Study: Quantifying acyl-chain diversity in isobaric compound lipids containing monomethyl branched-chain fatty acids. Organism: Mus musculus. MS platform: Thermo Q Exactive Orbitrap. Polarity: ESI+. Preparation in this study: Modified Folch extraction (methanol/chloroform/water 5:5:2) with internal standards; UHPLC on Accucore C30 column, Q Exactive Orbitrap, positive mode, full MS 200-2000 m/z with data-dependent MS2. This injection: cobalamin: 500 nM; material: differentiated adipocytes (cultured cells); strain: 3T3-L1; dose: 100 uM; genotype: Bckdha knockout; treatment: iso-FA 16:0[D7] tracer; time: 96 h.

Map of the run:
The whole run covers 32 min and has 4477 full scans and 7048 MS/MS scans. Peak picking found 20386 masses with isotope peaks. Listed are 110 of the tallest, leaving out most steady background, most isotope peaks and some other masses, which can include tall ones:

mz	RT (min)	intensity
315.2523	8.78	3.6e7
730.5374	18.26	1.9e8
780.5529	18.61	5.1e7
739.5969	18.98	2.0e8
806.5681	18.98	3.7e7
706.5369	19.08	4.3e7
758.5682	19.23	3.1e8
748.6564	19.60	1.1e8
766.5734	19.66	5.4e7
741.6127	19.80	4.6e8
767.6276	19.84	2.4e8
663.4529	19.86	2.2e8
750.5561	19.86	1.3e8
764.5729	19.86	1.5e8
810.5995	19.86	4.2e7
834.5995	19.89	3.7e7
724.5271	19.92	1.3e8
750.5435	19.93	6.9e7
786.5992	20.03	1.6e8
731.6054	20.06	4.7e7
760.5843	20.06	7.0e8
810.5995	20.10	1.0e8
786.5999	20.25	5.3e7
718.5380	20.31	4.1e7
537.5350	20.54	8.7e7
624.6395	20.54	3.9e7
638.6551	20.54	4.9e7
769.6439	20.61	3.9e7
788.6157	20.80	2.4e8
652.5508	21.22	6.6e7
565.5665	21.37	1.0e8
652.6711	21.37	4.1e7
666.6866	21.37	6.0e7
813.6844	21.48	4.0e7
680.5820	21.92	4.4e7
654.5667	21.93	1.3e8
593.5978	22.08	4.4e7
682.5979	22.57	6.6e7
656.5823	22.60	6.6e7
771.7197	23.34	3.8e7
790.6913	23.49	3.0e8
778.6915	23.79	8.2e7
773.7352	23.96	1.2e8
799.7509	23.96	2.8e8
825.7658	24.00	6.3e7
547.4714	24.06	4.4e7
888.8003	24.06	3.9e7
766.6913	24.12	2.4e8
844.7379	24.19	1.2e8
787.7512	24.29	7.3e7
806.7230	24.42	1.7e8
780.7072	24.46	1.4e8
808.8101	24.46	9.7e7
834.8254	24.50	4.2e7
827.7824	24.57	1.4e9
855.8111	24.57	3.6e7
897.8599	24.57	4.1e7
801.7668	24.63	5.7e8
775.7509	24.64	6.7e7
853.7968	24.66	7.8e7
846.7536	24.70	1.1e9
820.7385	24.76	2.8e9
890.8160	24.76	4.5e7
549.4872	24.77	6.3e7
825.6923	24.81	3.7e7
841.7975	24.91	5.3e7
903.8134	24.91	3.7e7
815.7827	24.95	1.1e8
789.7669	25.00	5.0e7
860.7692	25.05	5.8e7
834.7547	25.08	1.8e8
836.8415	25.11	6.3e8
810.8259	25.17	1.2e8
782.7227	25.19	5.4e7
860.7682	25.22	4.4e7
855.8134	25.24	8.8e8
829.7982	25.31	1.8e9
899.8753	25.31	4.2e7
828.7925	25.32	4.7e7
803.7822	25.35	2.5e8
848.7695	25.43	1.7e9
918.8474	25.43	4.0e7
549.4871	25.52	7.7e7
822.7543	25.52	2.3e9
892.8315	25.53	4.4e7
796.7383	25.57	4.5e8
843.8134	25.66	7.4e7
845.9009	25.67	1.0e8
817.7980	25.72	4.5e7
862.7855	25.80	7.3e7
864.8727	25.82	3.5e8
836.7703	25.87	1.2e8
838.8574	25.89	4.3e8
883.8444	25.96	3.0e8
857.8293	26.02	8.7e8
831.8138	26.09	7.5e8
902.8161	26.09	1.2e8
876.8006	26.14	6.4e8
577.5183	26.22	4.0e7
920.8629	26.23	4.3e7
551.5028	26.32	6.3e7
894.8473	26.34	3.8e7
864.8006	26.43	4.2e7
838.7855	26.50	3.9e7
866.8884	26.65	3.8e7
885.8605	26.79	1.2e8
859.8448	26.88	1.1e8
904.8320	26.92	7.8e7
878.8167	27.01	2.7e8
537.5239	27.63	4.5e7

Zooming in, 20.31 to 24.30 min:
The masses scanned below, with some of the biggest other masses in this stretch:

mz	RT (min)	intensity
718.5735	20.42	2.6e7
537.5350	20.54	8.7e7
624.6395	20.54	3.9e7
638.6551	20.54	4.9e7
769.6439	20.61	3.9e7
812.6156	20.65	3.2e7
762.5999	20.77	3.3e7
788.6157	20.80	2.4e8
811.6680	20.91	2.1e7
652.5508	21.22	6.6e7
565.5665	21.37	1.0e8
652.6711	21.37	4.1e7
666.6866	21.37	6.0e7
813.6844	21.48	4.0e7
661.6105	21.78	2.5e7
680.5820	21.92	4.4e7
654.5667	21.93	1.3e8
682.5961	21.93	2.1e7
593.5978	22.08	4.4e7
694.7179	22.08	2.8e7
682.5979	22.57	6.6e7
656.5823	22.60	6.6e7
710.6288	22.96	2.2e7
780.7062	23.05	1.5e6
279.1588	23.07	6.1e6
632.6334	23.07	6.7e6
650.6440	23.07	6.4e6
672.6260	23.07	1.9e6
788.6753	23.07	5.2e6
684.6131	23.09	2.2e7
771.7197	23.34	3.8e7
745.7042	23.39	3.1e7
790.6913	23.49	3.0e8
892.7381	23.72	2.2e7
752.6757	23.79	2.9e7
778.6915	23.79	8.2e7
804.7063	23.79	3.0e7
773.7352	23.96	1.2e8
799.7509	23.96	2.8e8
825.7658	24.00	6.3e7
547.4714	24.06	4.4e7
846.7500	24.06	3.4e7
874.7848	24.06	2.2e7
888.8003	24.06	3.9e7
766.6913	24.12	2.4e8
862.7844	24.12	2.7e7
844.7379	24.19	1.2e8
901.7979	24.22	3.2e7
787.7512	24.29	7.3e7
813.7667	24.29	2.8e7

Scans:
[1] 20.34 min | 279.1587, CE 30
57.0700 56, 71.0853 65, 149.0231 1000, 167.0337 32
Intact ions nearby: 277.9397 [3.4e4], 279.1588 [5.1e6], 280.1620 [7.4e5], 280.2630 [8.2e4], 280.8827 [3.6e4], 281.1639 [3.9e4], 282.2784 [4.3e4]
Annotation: [M+H]+ of C16H22O4; best candidate, uncertain: MEHP, CCCCC(CC)COC(=O)c1ccccc1C(=O)O. Estimated probability 0.66. Class: Benzene and substituted derivatives.
Possible structures for C16H22O4 [M+H]+ (probability): MEHP, CCCCC(CC)COC(=O)c1ccccc1C(=O)O 0.66 | Octyl hydrogen phthalate, CCCCCCCCOC(=O)c1ccccc1C(=O)O 0.04 | not listed 0.30
Fragment ions: 57.0700: C4H9+ | 71.0853: C5H11+ | 149.0231: C8H5O3+

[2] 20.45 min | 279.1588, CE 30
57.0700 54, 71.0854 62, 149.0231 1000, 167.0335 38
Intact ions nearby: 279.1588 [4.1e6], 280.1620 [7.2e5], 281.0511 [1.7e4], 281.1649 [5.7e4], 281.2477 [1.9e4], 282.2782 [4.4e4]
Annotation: [M+H]+ of C16H22O4; best candidate, uncertain: MEHP, CCCCC(CC)COC(=O)c1ccccc1C(=O)O. Estimated probability 0.67.
Possible structures for C16H22O4 [M+H]+ (probability): MEHP, CCCCC(CC)COC(=O)c1ccccc1C(=O)O 0.67 | Octyl hydrogen phthalate, CCCCCCCCOC(=O)c1ccccc1C(=O)O 0.04 | not listed 0.29
Fragment ions: 57.0700: C4H9+ | 71.0854: C5H11+ | 149.0231: C8H5O3+

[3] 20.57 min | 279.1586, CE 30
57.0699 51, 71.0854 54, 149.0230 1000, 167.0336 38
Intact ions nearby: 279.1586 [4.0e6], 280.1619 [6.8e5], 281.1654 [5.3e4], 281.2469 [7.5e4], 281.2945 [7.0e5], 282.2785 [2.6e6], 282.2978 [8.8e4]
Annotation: [M+H]+ of C16H22O4; best candidate, uncertain: MEHP, CCCCC(CC)COC(=O)c1ccccc1C(=O)O. Estimated probability 0.66.
Possible structures for C16H22O4 [M+H]+ (probability): MEHP, CCCCC(CC)COC(=O)c1ccccc1C(=O)O 0.66 | Octyl hydrogen phthalate, CCCCCCCCOC(=O)c1ccccc1C(=O)O 0.04 | not listed 0.30
Fragment ions: 57.0699: C4H9+ | 71.0854: C5H11+ | 149.0230: C8H5O3+

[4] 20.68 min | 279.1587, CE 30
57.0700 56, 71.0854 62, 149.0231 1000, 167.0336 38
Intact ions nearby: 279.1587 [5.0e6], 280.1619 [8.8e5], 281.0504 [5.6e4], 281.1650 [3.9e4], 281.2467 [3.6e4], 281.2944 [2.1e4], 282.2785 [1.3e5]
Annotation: [M+H]+ of C16H22O4; best candidate, uncertain: MEHP, CCCCC(CC)COC(=O)c1ccccc1C(=O)O. Estimated probability 0.66.
Possible structures for C16H22O4 [M+H]+ (probability): MEHP, CCCCC(CC)COC(=O)c1ccccc1C(=O)O 0.66 | Octyl hydrogen phthalate, CCCCCCCCOC(=O)c1ccccc1C(=O)O 0.04 | not listed 0.30
Fragment ions: 57.0700: C4H9+ | 71.0854: C5H11+ | 149.0231: C8H5O3+

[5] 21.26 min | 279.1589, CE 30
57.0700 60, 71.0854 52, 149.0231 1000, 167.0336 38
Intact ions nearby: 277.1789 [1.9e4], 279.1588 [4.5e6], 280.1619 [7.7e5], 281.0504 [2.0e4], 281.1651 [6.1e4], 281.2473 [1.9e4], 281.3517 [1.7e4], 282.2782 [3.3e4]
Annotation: [M+H]+ of C16H22O4; best candidate, uncertain: MEHP, CCCCC(CC)COC(=O)c1ccccc1C(=O)O. Estimated probability 0.66.
Possible structures for C16H22O4 [M+H]+ (probability): MEHP, CCCCC(CC)COC(=O)c1ccccc1C(=O)O 0.66 | Octyl hydrogen phthalate, CCCCCCCCOC(=O)c1ccccc1C(=O)O 0.04 | not listed 0.30
Fragment ions: 57.0700: C4H9+ | 71.0854: C5H11+ | 149.0231: C8H5O3+

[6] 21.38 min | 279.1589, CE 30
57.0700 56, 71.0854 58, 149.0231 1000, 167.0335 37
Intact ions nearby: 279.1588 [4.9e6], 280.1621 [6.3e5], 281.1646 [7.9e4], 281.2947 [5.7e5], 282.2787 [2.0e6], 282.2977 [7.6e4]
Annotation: [M+H]+ of C16H22O4; best candidate, uncertain: MEHP, CCCCC(CC)COC(=O)c1ccccc1C(=O)O. Estimated probability 0.66.
Possible structures for C16H22O4 [M+H]+ (probability): MEHP, CCCCC(CC)COC(=O)c1ccccc1C(=O)O 0.66 | Octyl hydrogen phthalate, CCCCCCCCOC(=O)c1ccccc1C(=O)O 0.04 | not listed 0.30
Fragment ions: 57.0700: C4H9+ | 71.0854: C5H11+ | 149.0231: C8H5O3+

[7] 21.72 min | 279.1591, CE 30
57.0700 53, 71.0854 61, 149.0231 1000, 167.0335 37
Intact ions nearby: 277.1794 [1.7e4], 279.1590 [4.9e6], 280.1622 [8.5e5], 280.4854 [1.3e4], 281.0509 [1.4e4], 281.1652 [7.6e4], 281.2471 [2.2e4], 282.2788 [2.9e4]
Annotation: [M+H]+ of C16H22O4; best candidate, uncertain: MEHP, CCCCC(CC)COC(=O)c1ccccc1C(=O)O. Estimated probability 0.66. Class: Benzene and substituted derivatives.
Possible structures for C16H22O4 [M+H]+ (probability): MEHP, CCCCC(CC)COC(=O)c1ccccc1C(=O)O 0.66 | Octyl hydrogen phthalate, CCCCCCCCOC(=O)c1ccccc1C(=O)O 0.04 | not listed 0.30
Fragment ions: 57.0700: C4H9+ | 71.0854: C5H11+ | 149.0231: C8H5O3+

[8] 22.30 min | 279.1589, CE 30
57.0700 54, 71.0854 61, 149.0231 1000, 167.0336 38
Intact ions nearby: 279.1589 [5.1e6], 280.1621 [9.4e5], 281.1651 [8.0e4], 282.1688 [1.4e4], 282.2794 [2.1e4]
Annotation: [M+H]+ of C16H22O4; best candidate, uncertain: MEHP, CCCCC(CC)COC(=O)c1ccccc1C(=O)O. Estimated probability 0.66.
Possible structures for C16H22O4 [M+H]+ (probability): MEHP, CCCCC(CC)COC(=O)c1ccccc1C(=O)O 0.66 | Octyl hydrogen phthalate, CCCCCCCCOC(=O)c1ccccc1C(=O)O 0.04 | not listed 0.30
Fragment ions: 57.0700: C4H9+ | 71.0854: C5H11+ | 149.0231: C8H5O3+

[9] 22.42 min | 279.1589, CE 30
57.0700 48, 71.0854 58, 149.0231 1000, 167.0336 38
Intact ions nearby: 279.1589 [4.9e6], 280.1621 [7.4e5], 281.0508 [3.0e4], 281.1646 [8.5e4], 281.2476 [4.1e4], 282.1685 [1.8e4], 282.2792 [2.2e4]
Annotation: [M+H]+ of C16H22O4; best candidate, uncertain: MEHP, CCCCC(CC)COC(=O)c1ccccc1C(=O)O. Estimated probability 0.66.
Possible structures for C16H22O4 [M+H]+ (probability): MEHP, CCCCC(CC)COC(=O)c1ccccc1C(=O)O 0.66 | Octyl hydrogen phthalate, CCCCCCCCOC(=O)c1ccccc1C(=O)O 0.04 | not listed 0.30
Fragment ions: 57.0700: C4H9+ | 71.0854: C5H11+ | 149.0231: C8H5O3+

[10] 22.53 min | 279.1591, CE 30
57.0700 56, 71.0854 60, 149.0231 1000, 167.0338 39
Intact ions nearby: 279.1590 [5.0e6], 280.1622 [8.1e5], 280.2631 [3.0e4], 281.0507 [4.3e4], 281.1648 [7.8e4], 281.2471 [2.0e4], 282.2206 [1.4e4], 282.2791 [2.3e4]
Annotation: [M+H]+ of C16H22O4; best candidate, uncertain: MEHP, CCCCC(CC)COC(=O)c1ccccc1C(=O)O. Estimated probability 0.67. Class: Benzene and substituted derivatives.
Possible structures for C16H22O4 [M+H]+ (probability): MEHP, CCCCC(CC)COC(=O)c1ccccc1C(=O)O 0.67 | Octyl hydrogen phthalate, CCCCCCCCOC(=O)c1ccccc1C(=O)O 0.04 | not listed 0.29
Fragment ions: 57.0700: C4H9+ | 71.0854: C5H11+ | 149.0231: C8H5O3+

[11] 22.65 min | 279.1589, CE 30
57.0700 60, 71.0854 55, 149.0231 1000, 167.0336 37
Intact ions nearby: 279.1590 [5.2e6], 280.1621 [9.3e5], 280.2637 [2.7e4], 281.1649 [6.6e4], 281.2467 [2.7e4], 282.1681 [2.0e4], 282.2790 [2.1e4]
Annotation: [M+H]+ of C16H22O4; best candidate, uncertain: MEHP, CCCCC(CC)COC(=O)c1ccccc1C(=O)O. Estimated probability 0.66. Class: Benzene and substituted derivatives.
Possible structures for C16H22O4 [M+H]+ (probability): MEHP, CCCCC(CC)COC(=O)c1ccccc1C(=O)O 0.66 | Octyl hydrogen phthalate, CCCCCCCCOC(=O)c1ccccc1C(=O)O 0.04 | not listed 0.30
Fragment ions: 57.0700: C4H9+ | 71.0854: C5H11+ | 149.0231: C8H5O3+

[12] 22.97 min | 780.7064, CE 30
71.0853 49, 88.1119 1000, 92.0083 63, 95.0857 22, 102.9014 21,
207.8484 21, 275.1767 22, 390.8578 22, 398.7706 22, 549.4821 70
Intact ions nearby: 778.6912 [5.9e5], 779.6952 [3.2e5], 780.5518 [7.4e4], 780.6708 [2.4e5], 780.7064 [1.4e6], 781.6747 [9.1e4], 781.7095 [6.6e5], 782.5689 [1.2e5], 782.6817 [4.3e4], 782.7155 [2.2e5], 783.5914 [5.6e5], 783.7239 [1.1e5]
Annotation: The ion is C48H94NO6+. Estimated probability 0.95. Class: Glycerolipids.
Fragment ions: 71.0853: C5H11+

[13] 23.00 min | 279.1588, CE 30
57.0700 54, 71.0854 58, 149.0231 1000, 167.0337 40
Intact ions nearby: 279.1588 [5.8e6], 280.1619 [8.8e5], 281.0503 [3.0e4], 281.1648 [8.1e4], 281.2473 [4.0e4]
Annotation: [M+H]+ of C16H22O4; best candidate, uncertain: MEHP, CCCCC(CC)COC(=O)c1ccccc1C(=O)O. Estimated probability 0.67.
Possible structures for C16H22O4 [M+H]+ (probability): MEHP, CCCCC(CC)COC(=O)c1ccccc1C(=O)O 0.67 | Octyl hydrogen phthalate, CCCCCCCCOC(=O)c1ccccc1C(=O)O 0.04 | not listed 0.29
Fragment ions: 57.0700: C4H9+ | 71.0854: C5H11+ | 149.0231: C8H5O3+ | 167.0337: C8H7O4+

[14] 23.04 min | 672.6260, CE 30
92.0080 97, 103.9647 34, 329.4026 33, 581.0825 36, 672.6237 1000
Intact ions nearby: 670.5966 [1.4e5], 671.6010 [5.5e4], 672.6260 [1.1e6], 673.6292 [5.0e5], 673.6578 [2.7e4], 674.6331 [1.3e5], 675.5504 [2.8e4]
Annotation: The ion is C42H83NNaO3+. Another ion of the same compound would help confirm this.

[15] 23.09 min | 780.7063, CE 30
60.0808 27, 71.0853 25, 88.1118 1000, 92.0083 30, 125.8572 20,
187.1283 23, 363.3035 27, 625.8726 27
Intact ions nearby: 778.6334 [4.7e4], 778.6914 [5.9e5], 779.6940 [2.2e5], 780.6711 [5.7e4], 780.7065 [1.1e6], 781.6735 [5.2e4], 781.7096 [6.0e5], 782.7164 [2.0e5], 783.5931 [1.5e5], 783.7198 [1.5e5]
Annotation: The ion is C48H94NO6+. Estimated probability 0.95.

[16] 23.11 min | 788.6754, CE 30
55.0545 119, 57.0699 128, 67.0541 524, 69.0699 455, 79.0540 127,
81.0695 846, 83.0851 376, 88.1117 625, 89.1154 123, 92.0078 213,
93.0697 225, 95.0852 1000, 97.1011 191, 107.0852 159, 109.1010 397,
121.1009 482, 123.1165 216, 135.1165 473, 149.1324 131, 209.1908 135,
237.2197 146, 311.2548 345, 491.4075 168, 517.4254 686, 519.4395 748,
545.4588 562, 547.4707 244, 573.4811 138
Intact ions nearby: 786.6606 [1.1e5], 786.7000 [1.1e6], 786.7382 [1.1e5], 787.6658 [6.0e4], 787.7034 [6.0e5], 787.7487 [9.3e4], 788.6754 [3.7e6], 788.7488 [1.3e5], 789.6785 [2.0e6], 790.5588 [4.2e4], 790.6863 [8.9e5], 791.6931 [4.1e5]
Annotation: The ion is C49H90NO6+. Estimated probability 0.97.
Fragment ions: 55.0545: C4H7+ | 57.0699: C4H9+ | 67.0541: C5H7+ | 69.0699: C5H9+ | 79.0540: C6H7+ | 81.0695: C6H9+ | 83.0851: C6H11+ | 93.0697: C7H9+ | 95.0852: C7H11+ | 97.1011: C7H13+ | 107.0852: C8H11+ | 109.1010: C8H13+ | 121.1009: C9H13+ | 123.1165: C9H15+ | 135.1165: C10H15+ | 149.1324: C11H17+ | 491.4075: C31H55O4+ | 517.4254: C33H57O4+ | 519.4395: C33H59O4+ | 547.4707: C35H63O4+

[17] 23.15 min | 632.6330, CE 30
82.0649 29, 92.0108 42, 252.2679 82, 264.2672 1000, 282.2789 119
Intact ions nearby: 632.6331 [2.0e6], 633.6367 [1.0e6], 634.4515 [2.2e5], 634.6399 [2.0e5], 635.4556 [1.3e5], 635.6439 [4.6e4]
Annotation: Lipid: Cer 18:1;O2/24:0 (C42H83NO3, [M+H-H2O]+).
Fragment ions: 252.2679: C17H34N+ | 264.2672: C18H34N+ | 282.2789: C18H36NO+

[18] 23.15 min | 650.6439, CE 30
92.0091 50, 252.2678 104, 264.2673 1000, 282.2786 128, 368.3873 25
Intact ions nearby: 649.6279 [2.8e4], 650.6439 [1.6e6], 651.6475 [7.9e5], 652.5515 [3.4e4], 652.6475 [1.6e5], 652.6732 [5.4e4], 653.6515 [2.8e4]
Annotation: The fragments point to ceramide: Cer 18:1;O2/24:0, C42H83NO3, [M+H]+. Double-bond positions are not determined.
Fragment ions: 252.2678: C17H34N+ | 264.2673: C18H34N+ | 282.2786: C18H36NO+

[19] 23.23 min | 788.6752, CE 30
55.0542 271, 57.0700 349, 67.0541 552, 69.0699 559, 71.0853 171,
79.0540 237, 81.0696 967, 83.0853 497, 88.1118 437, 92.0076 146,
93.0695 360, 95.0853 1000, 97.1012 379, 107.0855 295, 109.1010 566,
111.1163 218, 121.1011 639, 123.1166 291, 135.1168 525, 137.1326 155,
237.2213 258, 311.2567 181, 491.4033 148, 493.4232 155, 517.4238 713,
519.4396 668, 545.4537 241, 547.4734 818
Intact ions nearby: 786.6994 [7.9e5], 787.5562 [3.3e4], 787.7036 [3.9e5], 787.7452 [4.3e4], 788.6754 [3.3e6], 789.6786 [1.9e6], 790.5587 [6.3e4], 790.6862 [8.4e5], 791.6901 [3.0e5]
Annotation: The ion is C49H90NO6+. Estimated probability 0.99.
Fragment ions: 55.0542: C4H7+ | 57.0700: C4H9+ | 67.0541: C5H7+ | 69.0699: C5H9+ | 71.0853: C5H11+ | 79.0540: C6H7+ | 81.0696: C6H9+ | 83.0853: C6H11+ | 93.0695: C7H9+ | 95.0853: C7H11+ | 97.1012: C7H13+ | 107.0855: C8H11+ | 109.1010: C8H13+ | 111.1163: C8H15+ | 121.1011: C9H13+ | 123.1166: C9H15+ | 135.1168: C10H15+ | 137.1326: C10H17+ | 237.2213: C16H29O+ | 311.2567: C19H35O3+ | 493.4232: C31H57O4+ | 517.4238: C33H57O4+ | 519.4396: C33H59O4+ | 545.4537: C35H61O4+

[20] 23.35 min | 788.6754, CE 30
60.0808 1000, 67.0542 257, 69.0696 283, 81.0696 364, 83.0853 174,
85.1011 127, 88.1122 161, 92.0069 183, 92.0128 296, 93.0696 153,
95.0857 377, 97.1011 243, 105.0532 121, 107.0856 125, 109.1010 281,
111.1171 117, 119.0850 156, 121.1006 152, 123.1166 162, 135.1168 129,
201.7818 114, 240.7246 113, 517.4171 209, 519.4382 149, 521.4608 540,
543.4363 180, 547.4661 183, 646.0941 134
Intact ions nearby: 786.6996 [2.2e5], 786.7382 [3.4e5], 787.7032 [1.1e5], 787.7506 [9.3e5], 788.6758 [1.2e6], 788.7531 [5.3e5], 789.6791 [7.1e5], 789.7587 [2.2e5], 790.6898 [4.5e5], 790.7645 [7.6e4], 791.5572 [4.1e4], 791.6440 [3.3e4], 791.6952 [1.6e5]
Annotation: The ion is C49H90NO6+. Estimated probability 0.99. Class: Glycerolipids.
Fragment ions: 67.0542: C5H7+ | 69.0696: C5H9+ | 81.0696: C6H9+ | 83.0853: C6H11+ | 85.1011: C6H13+ | 93.0696: C7H9+ | 95.0857: C7H11+ | 97.1011: C7H13+ | 107.0856: C8H11+ | 109.1010: C8H13+ | 111.1171: C8H15+ | 119.0850: C9H11+ | 121.1006: C9H13+ | 123.1166: C9H15+ | 135.1168: C10H15+ | 519.4382: C33H59O4+

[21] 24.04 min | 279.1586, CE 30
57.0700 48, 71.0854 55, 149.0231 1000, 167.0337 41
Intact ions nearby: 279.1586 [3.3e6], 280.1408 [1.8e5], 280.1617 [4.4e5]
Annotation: [M+H]+ of C16H22O4; best candidate, uncertain: MEHP, CCCCC(CC)COC(=O)c1ccccc1C(=O)O. Estimated probability 0.67.
Possible structures for C16H22O4 [M+H]+ (probability): MEHP, CCCCC(CC)COC(=O)c1ccccc1C(=O)O 0.67 | Octyl hydrogen phthalate, CCCCCCCCOC(=O)c1ccccc1C(=O)O 0.04 | not listed 0.29
Fragment ions: 57.0700: C4H9+ | 71.0854: C5H11+ | 149.0231: C8H5O3+ | 167.0337: C8H7O4+

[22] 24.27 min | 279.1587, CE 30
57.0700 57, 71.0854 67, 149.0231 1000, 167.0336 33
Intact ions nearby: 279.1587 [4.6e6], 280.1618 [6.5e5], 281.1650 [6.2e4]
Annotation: [M+H]+ of C16H22O4; best candidate, uncertain: MEHP, CCCCC(CC)COC(=O)c1ccccc1C(=O)O. Estimated probability 0.66.
Possible structures for C16H22O4 [M+H]+ (probability): MEHP, CCCCC(CC)COC(=O)c1ccccc1C(=O)O 0.66 | Octyl hydrogen phthalate, CCCCCCCCOC(=O)c1ccccc1C(=O)O 0.04 | not listed 0.30
Fragment ions: 57.0700: C4H9+ | 71.0854: C5H11+ | 149.0231: C8H5O3+

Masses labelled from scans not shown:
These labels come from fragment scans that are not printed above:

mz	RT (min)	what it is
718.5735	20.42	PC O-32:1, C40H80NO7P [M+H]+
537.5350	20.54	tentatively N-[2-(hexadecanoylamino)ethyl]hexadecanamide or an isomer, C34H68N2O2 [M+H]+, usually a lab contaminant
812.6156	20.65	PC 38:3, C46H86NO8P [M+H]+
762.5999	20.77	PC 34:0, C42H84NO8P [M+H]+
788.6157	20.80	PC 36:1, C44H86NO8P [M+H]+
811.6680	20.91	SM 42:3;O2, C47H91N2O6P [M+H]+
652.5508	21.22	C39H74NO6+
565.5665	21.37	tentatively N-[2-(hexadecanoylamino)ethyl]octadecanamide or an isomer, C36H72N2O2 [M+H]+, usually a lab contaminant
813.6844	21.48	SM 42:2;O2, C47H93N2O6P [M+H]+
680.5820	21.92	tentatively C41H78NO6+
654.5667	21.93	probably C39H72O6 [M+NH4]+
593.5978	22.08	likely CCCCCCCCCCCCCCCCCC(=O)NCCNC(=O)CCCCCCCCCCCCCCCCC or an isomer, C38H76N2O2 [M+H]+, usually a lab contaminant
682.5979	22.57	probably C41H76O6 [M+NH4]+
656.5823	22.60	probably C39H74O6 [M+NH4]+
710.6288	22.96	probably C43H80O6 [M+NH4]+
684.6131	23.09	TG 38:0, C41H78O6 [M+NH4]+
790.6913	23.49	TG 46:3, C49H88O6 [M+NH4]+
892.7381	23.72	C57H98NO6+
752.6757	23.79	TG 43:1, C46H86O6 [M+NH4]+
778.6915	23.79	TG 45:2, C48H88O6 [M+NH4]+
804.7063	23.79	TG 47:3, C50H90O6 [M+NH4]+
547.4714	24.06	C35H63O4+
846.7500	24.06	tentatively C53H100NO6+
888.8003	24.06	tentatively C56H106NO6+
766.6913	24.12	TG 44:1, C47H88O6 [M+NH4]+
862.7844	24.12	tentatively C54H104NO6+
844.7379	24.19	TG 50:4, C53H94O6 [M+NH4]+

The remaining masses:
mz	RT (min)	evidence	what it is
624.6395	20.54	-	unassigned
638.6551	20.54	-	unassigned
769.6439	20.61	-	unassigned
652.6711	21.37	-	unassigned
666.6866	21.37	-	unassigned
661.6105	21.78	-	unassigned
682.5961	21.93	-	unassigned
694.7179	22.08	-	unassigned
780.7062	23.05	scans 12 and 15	C48H94NO6+
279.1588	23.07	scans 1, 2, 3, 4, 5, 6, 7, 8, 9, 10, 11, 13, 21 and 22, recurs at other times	tentatively MEHP, C16H22O4 [M+H]+, usually a lab contaminant (perhaps background, or a peak's tail)
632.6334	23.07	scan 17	Cer 18:1;O2/24:0, C42H83NO3 [M+H-H2O]+
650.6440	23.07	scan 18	Cer 18:1;O2/24:0, C42H83NO3 [M+H]+
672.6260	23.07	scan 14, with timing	probably [M+Na]+ of the molecule that gives 650.6440 (Cer 18:1;O2/24:0)
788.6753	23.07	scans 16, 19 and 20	C49H90NO6+
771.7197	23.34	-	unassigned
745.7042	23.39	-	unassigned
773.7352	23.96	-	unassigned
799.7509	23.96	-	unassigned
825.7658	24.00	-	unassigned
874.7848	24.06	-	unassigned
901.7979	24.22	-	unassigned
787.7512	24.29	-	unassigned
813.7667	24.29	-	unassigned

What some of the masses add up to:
- At 23.07 min, 2 masses probably come from one molecule, Cer 18:1;O2/24:0 (C42H83NO3): 650.6440 [M+H]+ and 672.6260 [M+Na]+.